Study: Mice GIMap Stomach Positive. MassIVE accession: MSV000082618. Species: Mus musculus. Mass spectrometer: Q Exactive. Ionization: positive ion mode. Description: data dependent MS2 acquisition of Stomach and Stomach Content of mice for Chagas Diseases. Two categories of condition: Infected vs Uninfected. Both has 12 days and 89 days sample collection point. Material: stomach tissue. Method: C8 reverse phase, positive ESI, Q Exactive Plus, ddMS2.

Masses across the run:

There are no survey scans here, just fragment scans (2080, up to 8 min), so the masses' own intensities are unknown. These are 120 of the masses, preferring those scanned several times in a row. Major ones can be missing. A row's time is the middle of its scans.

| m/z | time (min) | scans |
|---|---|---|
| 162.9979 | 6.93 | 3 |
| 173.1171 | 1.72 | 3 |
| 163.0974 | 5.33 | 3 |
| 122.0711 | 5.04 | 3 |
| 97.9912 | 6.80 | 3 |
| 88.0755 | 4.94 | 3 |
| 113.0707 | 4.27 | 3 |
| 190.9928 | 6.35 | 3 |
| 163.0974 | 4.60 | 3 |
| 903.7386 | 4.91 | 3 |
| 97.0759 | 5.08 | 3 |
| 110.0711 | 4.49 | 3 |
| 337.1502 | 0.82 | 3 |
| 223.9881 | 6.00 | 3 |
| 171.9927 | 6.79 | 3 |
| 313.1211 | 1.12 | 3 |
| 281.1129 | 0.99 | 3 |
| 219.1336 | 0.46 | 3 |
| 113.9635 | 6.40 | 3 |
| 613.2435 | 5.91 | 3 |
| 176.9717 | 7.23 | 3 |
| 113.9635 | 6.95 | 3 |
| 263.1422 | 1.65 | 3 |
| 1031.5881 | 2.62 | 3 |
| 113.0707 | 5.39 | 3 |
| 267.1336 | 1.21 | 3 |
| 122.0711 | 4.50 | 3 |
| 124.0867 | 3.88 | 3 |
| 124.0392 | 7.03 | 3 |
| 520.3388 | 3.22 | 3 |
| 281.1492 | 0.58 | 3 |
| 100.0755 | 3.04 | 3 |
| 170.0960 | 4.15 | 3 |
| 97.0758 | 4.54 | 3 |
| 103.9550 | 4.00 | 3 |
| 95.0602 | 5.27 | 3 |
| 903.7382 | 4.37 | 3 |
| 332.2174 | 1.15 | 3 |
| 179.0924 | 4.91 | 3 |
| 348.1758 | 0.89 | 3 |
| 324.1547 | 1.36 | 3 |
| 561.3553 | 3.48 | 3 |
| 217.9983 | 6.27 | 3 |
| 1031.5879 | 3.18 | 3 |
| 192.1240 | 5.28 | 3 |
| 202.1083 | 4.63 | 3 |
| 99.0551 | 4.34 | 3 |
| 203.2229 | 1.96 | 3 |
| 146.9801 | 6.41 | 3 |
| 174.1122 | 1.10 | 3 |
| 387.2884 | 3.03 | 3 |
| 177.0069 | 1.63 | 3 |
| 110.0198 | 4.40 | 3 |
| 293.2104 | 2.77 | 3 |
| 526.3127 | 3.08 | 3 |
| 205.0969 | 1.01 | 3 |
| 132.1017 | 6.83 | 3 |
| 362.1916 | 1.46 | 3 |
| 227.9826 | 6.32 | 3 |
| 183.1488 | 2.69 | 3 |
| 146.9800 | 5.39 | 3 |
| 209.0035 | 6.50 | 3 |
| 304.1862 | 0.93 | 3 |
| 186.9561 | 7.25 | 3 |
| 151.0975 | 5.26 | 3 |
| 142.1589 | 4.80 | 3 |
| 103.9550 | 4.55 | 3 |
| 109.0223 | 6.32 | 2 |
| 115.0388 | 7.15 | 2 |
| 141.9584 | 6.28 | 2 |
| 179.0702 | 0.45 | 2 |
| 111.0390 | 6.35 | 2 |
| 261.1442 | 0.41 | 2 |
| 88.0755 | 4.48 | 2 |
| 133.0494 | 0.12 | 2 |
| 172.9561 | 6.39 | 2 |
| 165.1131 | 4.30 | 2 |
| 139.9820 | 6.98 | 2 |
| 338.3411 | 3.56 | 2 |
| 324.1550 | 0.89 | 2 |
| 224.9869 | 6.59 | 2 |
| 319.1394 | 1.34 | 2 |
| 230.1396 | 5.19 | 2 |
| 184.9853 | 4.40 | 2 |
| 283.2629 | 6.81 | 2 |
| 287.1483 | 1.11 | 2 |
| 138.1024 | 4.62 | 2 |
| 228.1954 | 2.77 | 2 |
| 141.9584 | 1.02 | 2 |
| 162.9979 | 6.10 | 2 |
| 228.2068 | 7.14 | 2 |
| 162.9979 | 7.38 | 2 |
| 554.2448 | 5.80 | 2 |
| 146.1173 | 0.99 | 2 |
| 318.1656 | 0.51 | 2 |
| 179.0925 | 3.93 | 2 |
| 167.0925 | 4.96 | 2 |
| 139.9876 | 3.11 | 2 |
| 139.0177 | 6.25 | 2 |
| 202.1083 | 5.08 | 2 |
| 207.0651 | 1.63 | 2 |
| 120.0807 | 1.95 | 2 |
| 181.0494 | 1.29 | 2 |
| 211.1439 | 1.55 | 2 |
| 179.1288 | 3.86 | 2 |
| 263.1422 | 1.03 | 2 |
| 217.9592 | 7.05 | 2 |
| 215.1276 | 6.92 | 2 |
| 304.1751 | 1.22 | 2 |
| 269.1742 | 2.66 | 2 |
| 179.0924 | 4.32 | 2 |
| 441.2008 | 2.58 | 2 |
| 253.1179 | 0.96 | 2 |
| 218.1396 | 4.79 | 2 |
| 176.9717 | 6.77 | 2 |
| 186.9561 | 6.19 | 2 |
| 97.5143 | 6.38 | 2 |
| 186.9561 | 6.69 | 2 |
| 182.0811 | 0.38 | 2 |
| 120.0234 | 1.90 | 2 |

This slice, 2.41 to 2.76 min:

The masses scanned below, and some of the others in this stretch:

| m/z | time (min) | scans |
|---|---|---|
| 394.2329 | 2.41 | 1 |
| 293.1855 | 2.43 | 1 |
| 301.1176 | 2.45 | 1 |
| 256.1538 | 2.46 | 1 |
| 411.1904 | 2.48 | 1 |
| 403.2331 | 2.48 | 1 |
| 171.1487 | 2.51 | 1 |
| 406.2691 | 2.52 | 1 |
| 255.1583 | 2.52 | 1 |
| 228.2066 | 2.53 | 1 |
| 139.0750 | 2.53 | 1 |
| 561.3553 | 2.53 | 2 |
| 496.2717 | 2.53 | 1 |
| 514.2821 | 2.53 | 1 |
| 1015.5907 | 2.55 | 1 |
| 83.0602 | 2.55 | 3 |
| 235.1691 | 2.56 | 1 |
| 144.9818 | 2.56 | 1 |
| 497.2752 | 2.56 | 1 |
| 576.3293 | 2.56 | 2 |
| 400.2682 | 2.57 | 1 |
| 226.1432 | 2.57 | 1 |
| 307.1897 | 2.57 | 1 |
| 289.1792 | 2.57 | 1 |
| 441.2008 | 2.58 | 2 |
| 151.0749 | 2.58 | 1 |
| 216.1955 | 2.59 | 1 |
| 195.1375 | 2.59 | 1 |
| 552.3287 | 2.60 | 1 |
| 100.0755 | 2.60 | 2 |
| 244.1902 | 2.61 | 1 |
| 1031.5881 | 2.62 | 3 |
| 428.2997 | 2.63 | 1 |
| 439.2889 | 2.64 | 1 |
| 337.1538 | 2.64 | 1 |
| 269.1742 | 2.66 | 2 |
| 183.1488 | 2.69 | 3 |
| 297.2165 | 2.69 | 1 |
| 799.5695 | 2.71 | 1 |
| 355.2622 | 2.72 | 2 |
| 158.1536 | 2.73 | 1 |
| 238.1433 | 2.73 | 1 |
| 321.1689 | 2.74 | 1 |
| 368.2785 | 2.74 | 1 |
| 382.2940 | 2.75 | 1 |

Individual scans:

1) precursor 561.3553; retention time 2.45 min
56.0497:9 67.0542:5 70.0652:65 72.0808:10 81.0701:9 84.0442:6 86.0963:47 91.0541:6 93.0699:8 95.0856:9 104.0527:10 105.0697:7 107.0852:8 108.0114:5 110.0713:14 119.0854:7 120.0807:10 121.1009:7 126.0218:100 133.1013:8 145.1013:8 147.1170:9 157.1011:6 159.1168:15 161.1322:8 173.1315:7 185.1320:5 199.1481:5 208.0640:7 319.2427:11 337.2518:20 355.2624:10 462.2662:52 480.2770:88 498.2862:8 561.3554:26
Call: Tentative composition C28H53N2O7S+.
Fragment ions:
- 56.0497: C3H6N+
- 67.0542: C5H7+
- 70.0652: C4H8N+
- 72.0808: C4H10N+
- 81.0701: C6H9+
- 84.0442: C4H6NO+
- 86.0963: C5H12N+
- 91.0541: C7H7+
- 93.0699: C7H9+
- 95.0856: C7H11+
- 104.0527: C4H10NS+
- 105.0697: C8H9+
- 107.0852: C8H11+
- 108.0114: C2H6NO2S+
- 119.0854: C9H11+
- 120.0807: C8H10N+
- 121.1009: C9H13+
- 126.0218: C2H8NO3S+
- 133.1013: C10H13+
- 145.1013: C11H13+
- 147.1170: C11H15+
- 157.1011: C12H13+
- 159.1168: C12H15+
- 161.1322: C12H17+
- 173.1315: C13H17+
- 185.1320: C14H17+
- 199.1481: C15H19+
- 208.0640: C7H14NO4S+
- 337.2518: C16H37N2O3S+
- 462.2662: C26H40NO4S+
- 480.2770: C26H42NO5S+
- 498.2862: C26H44NO6S+
- 561.3554: C28H53N2O7S+ (precursor)

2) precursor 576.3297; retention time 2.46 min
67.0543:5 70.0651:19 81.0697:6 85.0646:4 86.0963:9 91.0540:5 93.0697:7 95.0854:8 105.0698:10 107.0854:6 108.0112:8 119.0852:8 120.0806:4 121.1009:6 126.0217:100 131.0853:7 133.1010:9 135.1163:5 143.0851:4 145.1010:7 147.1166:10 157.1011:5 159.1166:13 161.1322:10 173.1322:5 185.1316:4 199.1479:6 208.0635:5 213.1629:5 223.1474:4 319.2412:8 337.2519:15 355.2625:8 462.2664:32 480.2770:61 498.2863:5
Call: By mass alone: 173.1322 C13H17+, 161.1322 C12H17+, 159.1166 C12H15+, 157.1011 C12H13+, 147.1166 C11H15+, 145.1010 C11H13+, 133.1010 C10H13+, 131.0853 C10H11+, 121.1009 C9H13+, 119.0852 C9H11+, 107.0854 C8H11+, 105.0698 C8H9+, 95.0854 C7H11+, 93.0697 C7H9+, 86.0963 C5H12N+, 81.0697 C6H9+, 70.0651 C4H8N+. Commonly read as 70.0651 (proline immonium), though other structures fit.

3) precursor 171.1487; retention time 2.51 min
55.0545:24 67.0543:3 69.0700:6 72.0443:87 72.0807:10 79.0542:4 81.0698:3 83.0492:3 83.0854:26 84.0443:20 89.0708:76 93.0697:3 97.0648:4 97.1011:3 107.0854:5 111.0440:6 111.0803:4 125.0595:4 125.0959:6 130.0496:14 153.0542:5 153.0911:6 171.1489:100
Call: Likely formula C9H18N2O ([M+H]+, ion C9H19N2O+).
Candidates for C9H18N2O [M+H]+, with the chance of each:
- 3-Cyclohexyl-1,1-dimethylurea, CN(C)C(=O)NC1CCCCC1, p=0.26
- something else, p=0.74
Fragment ions:
- 55.0545: C4H7+
- 69.0700: C5H9+
- 72.0443: C3H6NO+ (loss of C6H13N)
- 72.0807: C4H10N+ (loss of C5H9NO)
- 79.0542: C6H7+
- 83.0854: C6H11+ (loss of C3H8N2O)
- 84.0443: C4H6NO+ (loss of C5H13N)
- 89.0708: C3H9N2O+ (loss of C6H10)
- 97.0648: C6H9O+ (loss of C3H10N2)
- 107.0854: C8H11+
- 111.0803: C7H11O+ (loss of C2H8N2)
- 125.0959: C8H13O+ (loss of CH6N2)
- 171.1489: C9H19N2O+ (precursor)

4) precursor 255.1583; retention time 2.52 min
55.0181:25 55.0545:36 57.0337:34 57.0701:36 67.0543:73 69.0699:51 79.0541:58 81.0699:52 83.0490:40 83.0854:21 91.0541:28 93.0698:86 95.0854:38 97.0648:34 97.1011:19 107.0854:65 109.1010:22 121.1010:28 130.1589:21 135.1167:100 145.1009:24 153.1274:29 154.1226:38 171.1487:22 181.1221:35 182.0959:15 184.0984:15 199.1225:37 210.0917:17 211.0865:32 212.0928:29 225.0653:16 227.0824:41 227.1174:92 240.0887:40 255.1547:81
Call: The ion is C14H23O4+.
Fragment ions:
- 55.0181: C3H3O+
- 55.0545: C4H7+
- 57.0337: C3H5O+
- 57.0701: C4H9+
- 67.0543: C5H7+
- 69.0699: C5H9+
- 79.0541: C6H7+
- 81.0699: C6H9+
- 83.0490: C5H7O+
- 83.0854: C6H11+
- 91.0541: C7H7+
- 93.0698: C7H9+
- 95.0854: C7H11+
- 97.0648: C6H9O+
- 97.1011: C7H13+
- 107.0854: C8H11+
- 109.1010: C8H13+
- 121.1010: C9H13+
- 135.1167: C10H15+
- 145.1009: C11H13+
- 153.1274: C10H17O+
- 181.1221: C11H17O2+ (loss of C3H6O2)

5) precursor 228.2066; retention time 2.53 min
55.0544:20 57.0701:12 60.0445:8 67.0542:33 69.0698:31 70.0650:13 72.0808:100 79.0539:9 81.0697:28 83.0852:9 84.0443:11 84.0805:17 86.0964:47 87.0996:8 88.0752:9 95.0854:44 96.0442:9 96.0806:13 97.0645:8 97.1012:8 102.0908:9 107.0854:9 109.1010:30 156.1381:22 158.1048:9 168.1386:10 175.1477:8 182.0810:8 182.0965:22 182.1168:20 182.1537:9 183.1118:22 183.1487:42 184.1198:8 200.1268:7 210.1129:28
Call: The ion is C12H26N3O+. This scan alone may not settle the call.
Fragment ions:
- 55.0544: C4H7+
- 57.0701: C4H9+
- 60.0445: C2H6NO+
- 67.0542: C5H7+
- 69.0698: C5H9+
- 70.0650: C4H8N+
- 72.0808: C4H10N+
- 79.0539: C6H7+
- 81.0697: C6H9+
- 83.0852: C6H11+
- 84.0443: C4H6NO+
- 84.0805: C5H10N+
- 86.0964: C5H12N+
- 88.0752: C4H10NO+
- 95.0854: C7H11+
- 96.0442: C5H6NO+
- 96.0806: C6H10N+
- 97.0645: C6H9O+
- 97.1012: C7H13+
- 102.0908: C5H12NO+
- 107.0854: C8H11+
- 109.1010: C8H13+
- 156.1381: C9H18NO+ (loss of C3H8N2)
- 168.1386: C10H18NO+ (loss of C2H8N2)
- 182.1537: C11H20NO+ (loss of CH6N2)
- 183.1487: C10H19N2O+ (loss of C2H7N)

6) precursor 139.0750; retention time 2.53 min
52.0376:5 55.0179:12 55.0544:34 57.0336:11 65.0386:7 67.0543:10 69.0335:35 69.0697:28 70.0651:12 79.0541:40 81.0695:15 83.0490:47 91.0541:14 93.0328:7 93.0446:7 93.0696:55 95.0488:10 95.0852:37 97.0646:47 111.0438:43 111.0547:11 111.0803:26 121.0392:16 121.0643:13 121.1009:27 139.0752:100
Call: Precursor loses C2H4 to 111.0438, C2H2O to 97.0646, CH2O2 to 93.0696, C2H4O2 to 79.0541. By mass alone: 121.0643 C8H9O+, 111.0803 C7H11O+, 111.0547 C5H7N2O+, 111.0438 C6H7O2+, 97.0646 C6H9O+, 95.0852 C7H11+, 95.0488 C6H7O+, 93.0696 C7H9+, 93.0446 C5H5N2+, 91.0541 C7H7+, 83.0490 C5H7O+, 81.0695 C6H9+, 79.0541 C6H7+, 70.0651 C4H8N+, 69.0697 C5H9+, 69.0335 C4H5O+, 67.0543 C5H7+, 65.0386 C5H5+, 57.0336 C3H5O+, 55.0544 C4H7+, 55.0179 C3H3O+. Commonly read as 91.0541 (benzyl or tropylium), 70.0651 (proline immonium), though other structures fit.

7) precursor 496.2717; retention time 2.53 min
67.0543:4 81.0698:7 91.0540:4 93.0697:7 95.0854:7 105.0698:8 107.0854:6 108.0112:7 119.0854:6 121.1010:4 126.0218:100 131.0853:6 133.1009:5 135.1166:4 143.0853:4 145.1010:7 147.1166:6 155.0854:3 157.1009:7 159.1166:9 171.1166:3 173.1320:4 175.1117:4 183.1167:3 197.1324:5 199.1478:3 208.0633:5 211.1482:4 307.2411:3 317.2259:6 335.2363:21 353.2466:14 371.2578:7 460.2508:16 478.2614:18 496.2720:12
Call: The ion is C26H42NO6S+. Likely class: Steroids and steroid derivatives.
Fragment ions:
- 81.0698: C6H9+
- 91.0540: C7H7+
- 93.0697: C7H9+
- 95.0854: C7H11+
- 105.0698: C8H9+
- 107.0854: C8H11+
- 108.0112: C2H6NO2S+
- 119.0854: C9H11+
- 126.0218: C2H8NO3S+
- 131.0853: C10H11+
- 133.1009: C10H13+
- 143.0853: C11H11+
- 145.1010: C11H13+
- 147.1166: C11H15+
- 157.1009: C12H13+
- 159.1166: C12H15+
- 197.1324: C15H17+
- 208.0633: C7H14NO4S+
- 211.1482: C16H19+
- 317.2259: C24H29+
- 335.2363: C24H31O+
- 353.2466: C24H33O2+
- 371.2578: C24H35O3+
- 460.2508: C26H38NO4S+ (loss of 2 H2O)
- 478.2614: C26H40NO5S+ (loss of H2O)
- 496.2720: C26H42NO6S+ (precursor)

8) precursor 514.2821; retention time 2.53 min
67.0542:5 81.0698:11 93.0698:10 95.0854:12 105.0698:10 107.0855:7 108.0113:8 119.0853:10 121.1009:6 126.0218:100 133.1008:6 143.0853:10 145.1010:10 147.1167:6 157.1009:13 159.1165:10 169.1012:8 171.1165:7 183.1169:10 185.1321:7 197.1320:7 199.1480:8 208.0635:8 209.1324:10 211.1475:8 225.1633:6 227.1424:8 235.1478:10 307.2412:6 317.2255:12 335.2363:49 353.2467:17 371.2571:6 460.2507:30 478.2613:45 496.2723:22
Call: Likely formula C26H43NO7S ([M+H]+, ion C26H44NO7S+). Likely class: Steroids and steroid derivatives.
Candidates for C26H43NO7S [M+H]+, with the chance of each:
- 7-oxo-taurodeoxycholate, CC(CCC(=O)NCCS(=O)(=O)O)C1CCC2C3C(=O)CC4CC(O)CCC4(C)C3CC(O)C12C, p=0.07
- CC(CCC(=O)NCCS(=O)(=O)O)C1CCC2C3C(=O)C(O)C4CC(O)CCC4(C)C3CCC12C (in silico), p=0.06
- something else, p=0.87
Fragment ions:
- 67.0542: C5H7+
- 81.0698: C6H9+
- 93.0698: C7H9+
- 95.0854: C7H11+
- 105.0698: C8H9+
- 107.0855: C8H11+
- 108.0113: C2H6NO2S+
- 119.0853: C9H11+
- 121.1009: C9H13+
- 126.0218: C2H8NO3S+
- 133.1008: C10H13+
- 143.0853: C11H11+
- 145.1010: C11H13+
- 147.1167: C11H15+
- 157.1009: C12H13+
- 159.1165: C12H15+
- 169.1012: C13H13+
- 171.1165: C13H15+
- 183.1169: C14H15+
- 185.1321: C14H17+
- 197.1320: C15H17+
- 199.1480: C15H19+
- 208.0635: C7H14NO4S+
- 209.1324: C16H17+
- 211.1475: C16H19+
- 225.1633: C17H21+
- 227.1424: C16H19O+
- 235.1478: C18H19+
- 307.2412: C23H31+
- 317.2255: C24H29+
- 335.2363: C24H31O+
- 353.2467: C24H33O2+
- 371.2571: C24H35O3+
- 460.2507: C26H38NO4S+ (loss of 3 H2O)
- 478.2613: C26H40NO5S+ (loss of 2 H2O)
- 496.2723: C26H42NO6S+ (loss of H2O)

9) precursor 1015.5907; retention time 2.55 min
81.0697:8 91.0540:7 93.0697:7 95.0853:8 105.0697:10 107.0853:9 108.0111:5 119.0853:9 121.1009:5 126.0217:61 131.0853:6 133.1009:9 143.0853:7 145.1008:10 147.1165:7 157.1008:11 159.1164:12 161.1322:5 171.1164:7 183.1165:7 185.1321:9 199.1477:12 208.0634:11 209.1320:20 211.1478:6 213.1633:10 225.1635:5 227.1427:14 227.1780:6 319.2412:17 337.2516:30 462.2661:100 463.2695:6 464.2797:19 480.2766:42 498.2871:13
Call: By mass alone: 171.1164 C13H15+, 161.1322 C12H17+, 159.1164 C12H15+, 157.1008 C12H13+, 147.1165 C11H15+, 145.1008 C11H13+, 143.0853 C11H11+, 133.1009 C10H13+, 131.0853 C10H11+, 121.1009 C9H13+, 119.0853 C9H11+, 107.0853 C8H11+, 105.0697 C8H9+, 95.0853 C7H11+, 93.0697 C7H9+, 91.0540 C7H7+, 81.0697 C6H9+.

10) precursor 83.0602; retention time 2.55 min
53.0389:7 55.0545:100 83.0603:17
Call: Likely formula C4H6N2 ([M+H]+, ion C4H7N2+).

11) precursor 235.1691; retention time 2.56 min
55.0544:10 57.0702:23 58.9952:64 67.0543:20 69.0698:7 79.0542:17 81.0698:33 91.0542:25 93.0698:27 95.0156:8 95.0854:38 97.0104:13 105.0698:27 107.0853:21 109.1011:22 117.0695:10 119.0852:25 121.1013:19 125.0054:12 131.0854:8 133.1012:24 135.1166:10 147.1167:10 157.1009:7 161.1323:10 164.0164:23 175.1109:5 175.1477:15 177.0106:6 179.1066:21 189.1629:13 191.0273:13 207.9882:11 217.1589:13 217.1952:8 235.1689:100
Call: The ion is C15H23O2+. This scan alone may not settle the call.
Fragment ions:
- 55.0544: C4H7+
- 57.0702: C4H9+
- 67.0543: C5H7+
- 69.0698: C5H9+
- 79.0542: C6H7+
- 81.0698: C6H9+
- 91.0542: C7H7+
- 93.0698: C7H9+
- 95.0854: C7H11+
- 105.0698: C8H9+
- 107.0853: C8H11+
- 109.1011: C8H13+
- 117.0695: C9H9+
- 119.0852: C9H11+
- 121.1013: C9H13+
- 131.0854: C10H11+
- 133.1012: C10H13+
- 135.1166: C10H15+
- 147.1167: C11H15+ (loss of C4H8O2)
- 157.1009: C12H13+
- 161.1323: C12H17+ (loss of C3H6O2)
- 175.1109: C12H15O+ (loss of C3H8O)
- 175.1477: C13H19+ (loss of C2H4O2)
- 179.1066: C11H15O2+ (loss of C4H8)
- 189.1629: C14H21+ (loss of CH2O2)
- 217.1589: C15H21O+ (loss of H2O)
- 235.1689: C15H23O2+ (precursor)

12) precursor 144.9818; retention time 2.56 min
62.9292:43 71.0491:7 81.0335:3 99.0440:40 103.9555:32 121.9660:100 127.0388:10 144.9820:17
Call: Reads as inorganic or metal-containing ion.

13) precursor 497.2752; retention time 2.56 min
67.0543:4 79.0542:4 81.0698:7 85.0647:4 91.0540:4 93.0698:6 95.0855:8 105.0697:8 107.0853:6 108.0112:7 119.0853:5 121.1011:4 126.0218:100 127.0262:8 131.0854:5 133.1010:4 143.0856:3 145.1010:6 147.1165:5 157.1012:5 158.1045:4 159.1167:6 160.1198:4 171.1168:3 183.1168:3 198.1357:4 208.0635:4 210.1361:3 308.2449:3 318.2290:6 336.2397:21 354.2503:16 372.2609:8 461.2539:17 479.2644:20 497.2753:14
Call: Precursor loses H2O to 479.2644, 2 H2O to 461.2539. By mass alone: 159.1167 C12H15+, 157.1012 C12H13+, 145.1010 C11H13+, 131.0854 C10H11+, 119.0853 C9H11+, 107.0853 C8H11+, 105.0697 C8H9+, 95.0855 C7H11+, 93.0698 C7H9+, 81.0698 C6H9+.

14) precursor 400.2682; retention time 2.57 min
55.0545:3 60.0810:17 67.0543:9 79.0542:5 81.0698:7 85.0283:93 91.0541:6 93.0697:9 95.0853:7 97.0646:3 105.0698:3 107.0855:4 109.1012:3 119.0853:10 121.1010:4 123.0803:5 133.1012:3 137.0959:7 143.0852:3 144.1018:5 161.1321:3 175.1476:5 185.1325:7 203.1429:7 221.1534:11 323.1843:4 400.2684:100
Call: acylcarnitine; CAR 14:2;O2; C21H37NO6; [M+H]+.
Fragment ions:
- 60.0810: C3H10N+
- 67.0543: C5H7+
- 79.0542: C6H7+
- 81.0698: C6H9+
- 85.0283: C4H5O2+
- 91.0541: C7H7+
- 93.0697: C7H9+
- 95.0853: C7H11+
- 107.0855: C8H11+
- 119.0853: C9H11+
- 121.1010: C9H13+
- 123.0803: C8H11O+
- 137.0959: C9H13O+
- 144.1018: C7H14NO2+
- 175.1476: C13H19+
- 185.1325: C14H17+
- 203.1429: C14H19O+
- 221.1534: C14H21O2+
- 400.2684: C21H38NO6+ (precursor)

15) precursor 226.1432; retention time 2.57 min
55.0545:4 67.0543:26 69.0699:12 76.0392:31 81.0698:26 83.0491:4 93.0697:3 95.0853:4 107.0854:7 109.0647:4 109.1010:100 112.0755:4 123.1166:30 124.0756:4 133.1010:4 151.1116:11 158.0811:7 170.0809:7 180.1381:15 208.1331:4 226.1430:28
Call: The ion is C12H20NO3+. Likely class: Carboxylic acids and derivatives.
Fragment ions:
- 67.0543: C5H7+
- 69.0699: C5H9+
- 76.0392: C2H6NO2+
- 81.0698: C6H9+
- 83.0491: C5H7O+
- 95.0853: C7H11+
- 107.0854: C8H11+
- 109.0647: C7H9O+
- 109.1010: C8H13+
- 112.0755: C6H10NO+
- 123.1166: C9H15+
- 133.1010: C10H13+ (loss of C2H7NO3)
- 151.1116: C10H15O+ (loss of C2H5NO2)
- 158.0811: C7H12NO3+ (loss of C5H8)
- 170.0809: C8H12NO3+ (loss of C4H8)
- 180.1381: C11H18NO+ (loss of CH2O2)
- 208.1331: C12H18NO2+ (loss of H2O)
- 226.1430: C12H20NO3+ (precursor)

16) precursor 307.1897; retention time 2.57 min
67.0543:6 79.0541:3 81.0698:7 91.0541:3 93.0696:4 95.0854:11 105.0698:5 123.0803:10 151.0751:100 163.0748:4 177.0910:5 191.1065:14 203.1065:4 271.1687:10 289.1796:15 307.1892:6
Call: The ion is C18H27O4+.
Fragment ions:
- 67.0543: C5H7+
- 81.0698: C6H9+
- 95.0854: C7H11+
- 105.0698: C8H9+
- 123.0803: C8H11O+
- 151.0751: C9H11O2+
- 177.0910: C11H13O2+
- 191.1065: C12H15O2+
- 203.1065: C13H15O2+
- 271.1687: C18H23O2+ (loss of 2 H2O)
- 289.1796: C18H25O3+ (loss of H2O)
- 307.1892: C18H27O4+ (precursor)

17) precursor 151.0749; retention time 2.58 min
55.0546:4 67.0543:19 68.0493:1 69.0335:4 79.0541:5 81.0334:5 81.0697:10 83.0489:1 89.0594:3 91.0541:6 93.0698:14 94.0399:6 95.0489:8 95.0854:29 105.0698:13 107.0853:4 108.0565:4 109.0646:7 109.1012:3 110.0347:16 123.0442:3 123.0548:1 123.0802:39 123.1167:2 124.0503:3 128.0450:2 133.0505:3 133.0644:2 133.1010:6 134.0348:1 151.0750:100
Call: The ion is C9H11O2+.
Fragment ions:
- 55.0546: C4H7+ (loss of C5H4O2)
- 67.0543: C5H7+ (loss of C4H4O2)
- 69.0335: C4H5O+ (loss of C5H6O)
- 79.0541: C6H7+ (loss of C3H4O2)
- 81.0334: C5H5O+ (loss of C4H6O)
- 81.0697: C6H9+ (loss of C3H2O2)
- 91.0541: C7H7+ (loss of C2H4O2)
- 93.0698: C7H9+ (loss of C2H2O2)
- 95.0489: C6H7O+ (loss of C3H4O)
- 95.0854: C7H11+ (loss of C2O2)
- 105.0698: C8H9+ (loss of CH2O2)
- 107.0853: C8H11+ (loss of CO2)
- 108.0565: C7H8O+•
- 109.0646: C7H9O+ (loss of C2H2O)
- 123.0442: C7H7O2+ (loss of C2H4)
- 123.0802: C8H11O+ (loss of CO)
- 151.0750: C9H11O2+ (precursor)

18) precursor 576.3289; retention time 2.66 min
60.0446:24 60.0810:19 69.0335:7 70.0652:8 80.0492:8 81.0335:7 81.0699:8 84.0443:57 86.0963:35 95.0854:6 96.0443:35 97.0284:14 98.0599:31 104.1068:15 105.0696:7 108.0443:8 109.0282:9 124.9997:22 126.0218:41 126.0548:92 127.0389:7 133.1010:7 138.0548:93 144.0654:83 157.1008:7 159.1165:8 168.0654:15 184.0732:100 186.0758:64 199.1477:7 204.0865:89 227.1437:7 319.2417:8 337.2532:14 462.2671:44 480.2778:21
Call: By mass alone: 168.0654 C8H10NO3+, 159.1165 C12H15+, 157.1008 C12H13+, 144.0654 C6H10NO3+, 138.0548 C7H8NO2+, 133.1010 C10H13+, 127.0389 C6H7O3+, 126.0548 C6H8NO2+, 109.0282 C6H5O2+, 108.0443 C6H6NO+, 105.0696 C8H9+, 104.1068 C5H14NO+, 98.0599 C5H8NO+, 97.0284 C5H5O2+, 96.0443 C5H6NO+, 95.0854 C7H11+, 86.0963 C5H12N+, 84.0443 C4H6NO+, 81.0699 C6H9+, 81.0335 C5H5O+, 80.0492 C5H6N+, 70.0652 C4H8N+, 69.0335 C4H5O+, 60.0810 C3H10N+, 60.0446 C2H6NO+. Commonly read as 104.1068 (choline), 84.0443 (glutamate or glutamine fragment), though other structures fit.

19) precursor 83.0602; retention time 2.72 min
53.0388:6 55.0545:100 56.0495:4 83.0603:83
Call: Likely formula C4H6N2 ([M+H]+, ion C4H7N2+).

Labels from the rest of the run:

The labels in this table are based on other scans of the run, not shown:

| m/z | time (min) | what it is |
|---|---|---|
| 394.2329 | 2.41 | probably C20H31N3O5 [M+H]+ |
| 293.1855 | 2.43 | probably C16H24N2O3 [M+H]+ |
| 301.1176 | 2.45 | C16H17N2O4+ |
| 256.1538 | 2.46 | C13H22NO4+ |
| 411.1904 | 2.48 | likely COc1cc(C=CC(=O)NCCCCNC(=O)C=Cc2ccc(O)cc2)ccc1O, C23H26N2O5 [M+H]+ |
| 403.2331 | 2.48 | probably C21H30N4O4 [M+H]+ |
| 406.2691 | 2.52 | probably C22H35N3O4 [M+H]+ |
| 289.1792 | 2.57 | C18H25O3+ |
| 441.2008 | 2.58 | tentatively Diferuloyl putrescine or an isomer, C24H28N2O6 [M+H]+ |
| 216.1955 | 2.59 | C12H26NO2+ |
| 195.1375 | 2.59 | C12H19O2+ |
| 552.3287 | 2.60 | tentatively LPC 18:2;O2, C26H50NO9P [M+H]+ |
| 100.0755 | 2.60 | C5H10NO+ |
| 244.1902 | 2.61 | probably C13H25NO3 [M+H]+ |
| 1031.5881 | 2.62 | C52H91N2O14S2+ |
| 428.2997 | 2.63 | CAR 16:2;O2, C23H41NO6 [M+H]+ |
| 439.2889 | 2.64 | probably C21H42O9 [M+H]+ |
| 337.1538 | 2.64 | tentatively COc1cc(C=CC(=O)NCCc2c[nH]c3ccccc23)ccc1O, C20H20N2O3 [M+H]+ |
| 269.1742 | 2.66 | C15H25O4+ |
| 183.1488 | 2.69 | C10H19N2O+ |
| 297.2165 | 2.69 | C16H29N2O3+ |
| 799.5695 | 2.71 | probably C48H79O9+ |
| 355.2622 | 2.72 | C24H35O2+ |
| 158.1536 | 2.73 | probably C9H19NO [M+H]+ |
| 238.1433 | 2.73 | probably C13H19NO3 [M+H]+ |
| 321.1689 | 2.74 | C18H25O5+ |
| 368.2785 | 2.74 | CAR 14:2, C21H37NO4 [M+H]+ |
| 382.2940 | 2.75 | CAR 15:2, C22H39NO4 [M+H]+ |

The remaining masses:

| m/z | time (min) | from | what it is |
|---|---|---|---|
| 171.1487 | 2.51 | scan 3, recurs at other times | probably C9H18N2O [M+H]+ (perhaps background, or a peak's tail) |
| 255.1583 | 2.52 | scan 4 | C14H23O4+ |
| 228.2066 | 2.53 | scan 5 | probably C12H26N3O+ |
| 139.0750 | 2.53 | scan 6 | no label |
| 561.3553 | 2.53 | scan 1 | tentatively C28H53N2O7S+ |
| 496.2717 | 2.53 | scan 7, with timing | probably [M+H-H2O]+ of the molecule that gives 514.2821 (C26H43NO7S) |
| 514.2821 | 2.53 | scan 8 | probably C26H43NO7S [M+H]+ |
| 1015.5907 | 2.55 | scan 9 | no label |
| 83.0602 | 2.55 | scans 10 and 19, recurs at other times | probably C4H6N2 [M+H]+ (perhaps background, or a peak's tail) |
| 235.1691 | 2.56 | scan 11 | probably C15H23O2+ |
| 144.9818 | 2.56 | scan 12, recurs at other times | probably an inorganic or metal-containing ion (perhaps background, or a peak's tail) |
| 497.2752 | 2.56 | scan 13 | no label |
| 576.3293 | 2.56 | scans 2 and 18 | no label |
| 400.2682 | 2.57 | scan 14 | CAR 14:2;O2, C21H37NO6 [M+H]+ |
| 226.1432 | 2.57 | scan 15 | C12H20NO3+ |
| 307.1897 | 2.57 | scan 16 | C18H27O4+ |
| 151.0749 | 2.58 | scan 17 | C9H11O2+ |

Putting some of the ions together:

- At 2.53 min, 2 masses probably come from one molecule, C26H43NO7S: 514.2821 [M+H]+ and 496.2717 [M+H-H2O]+.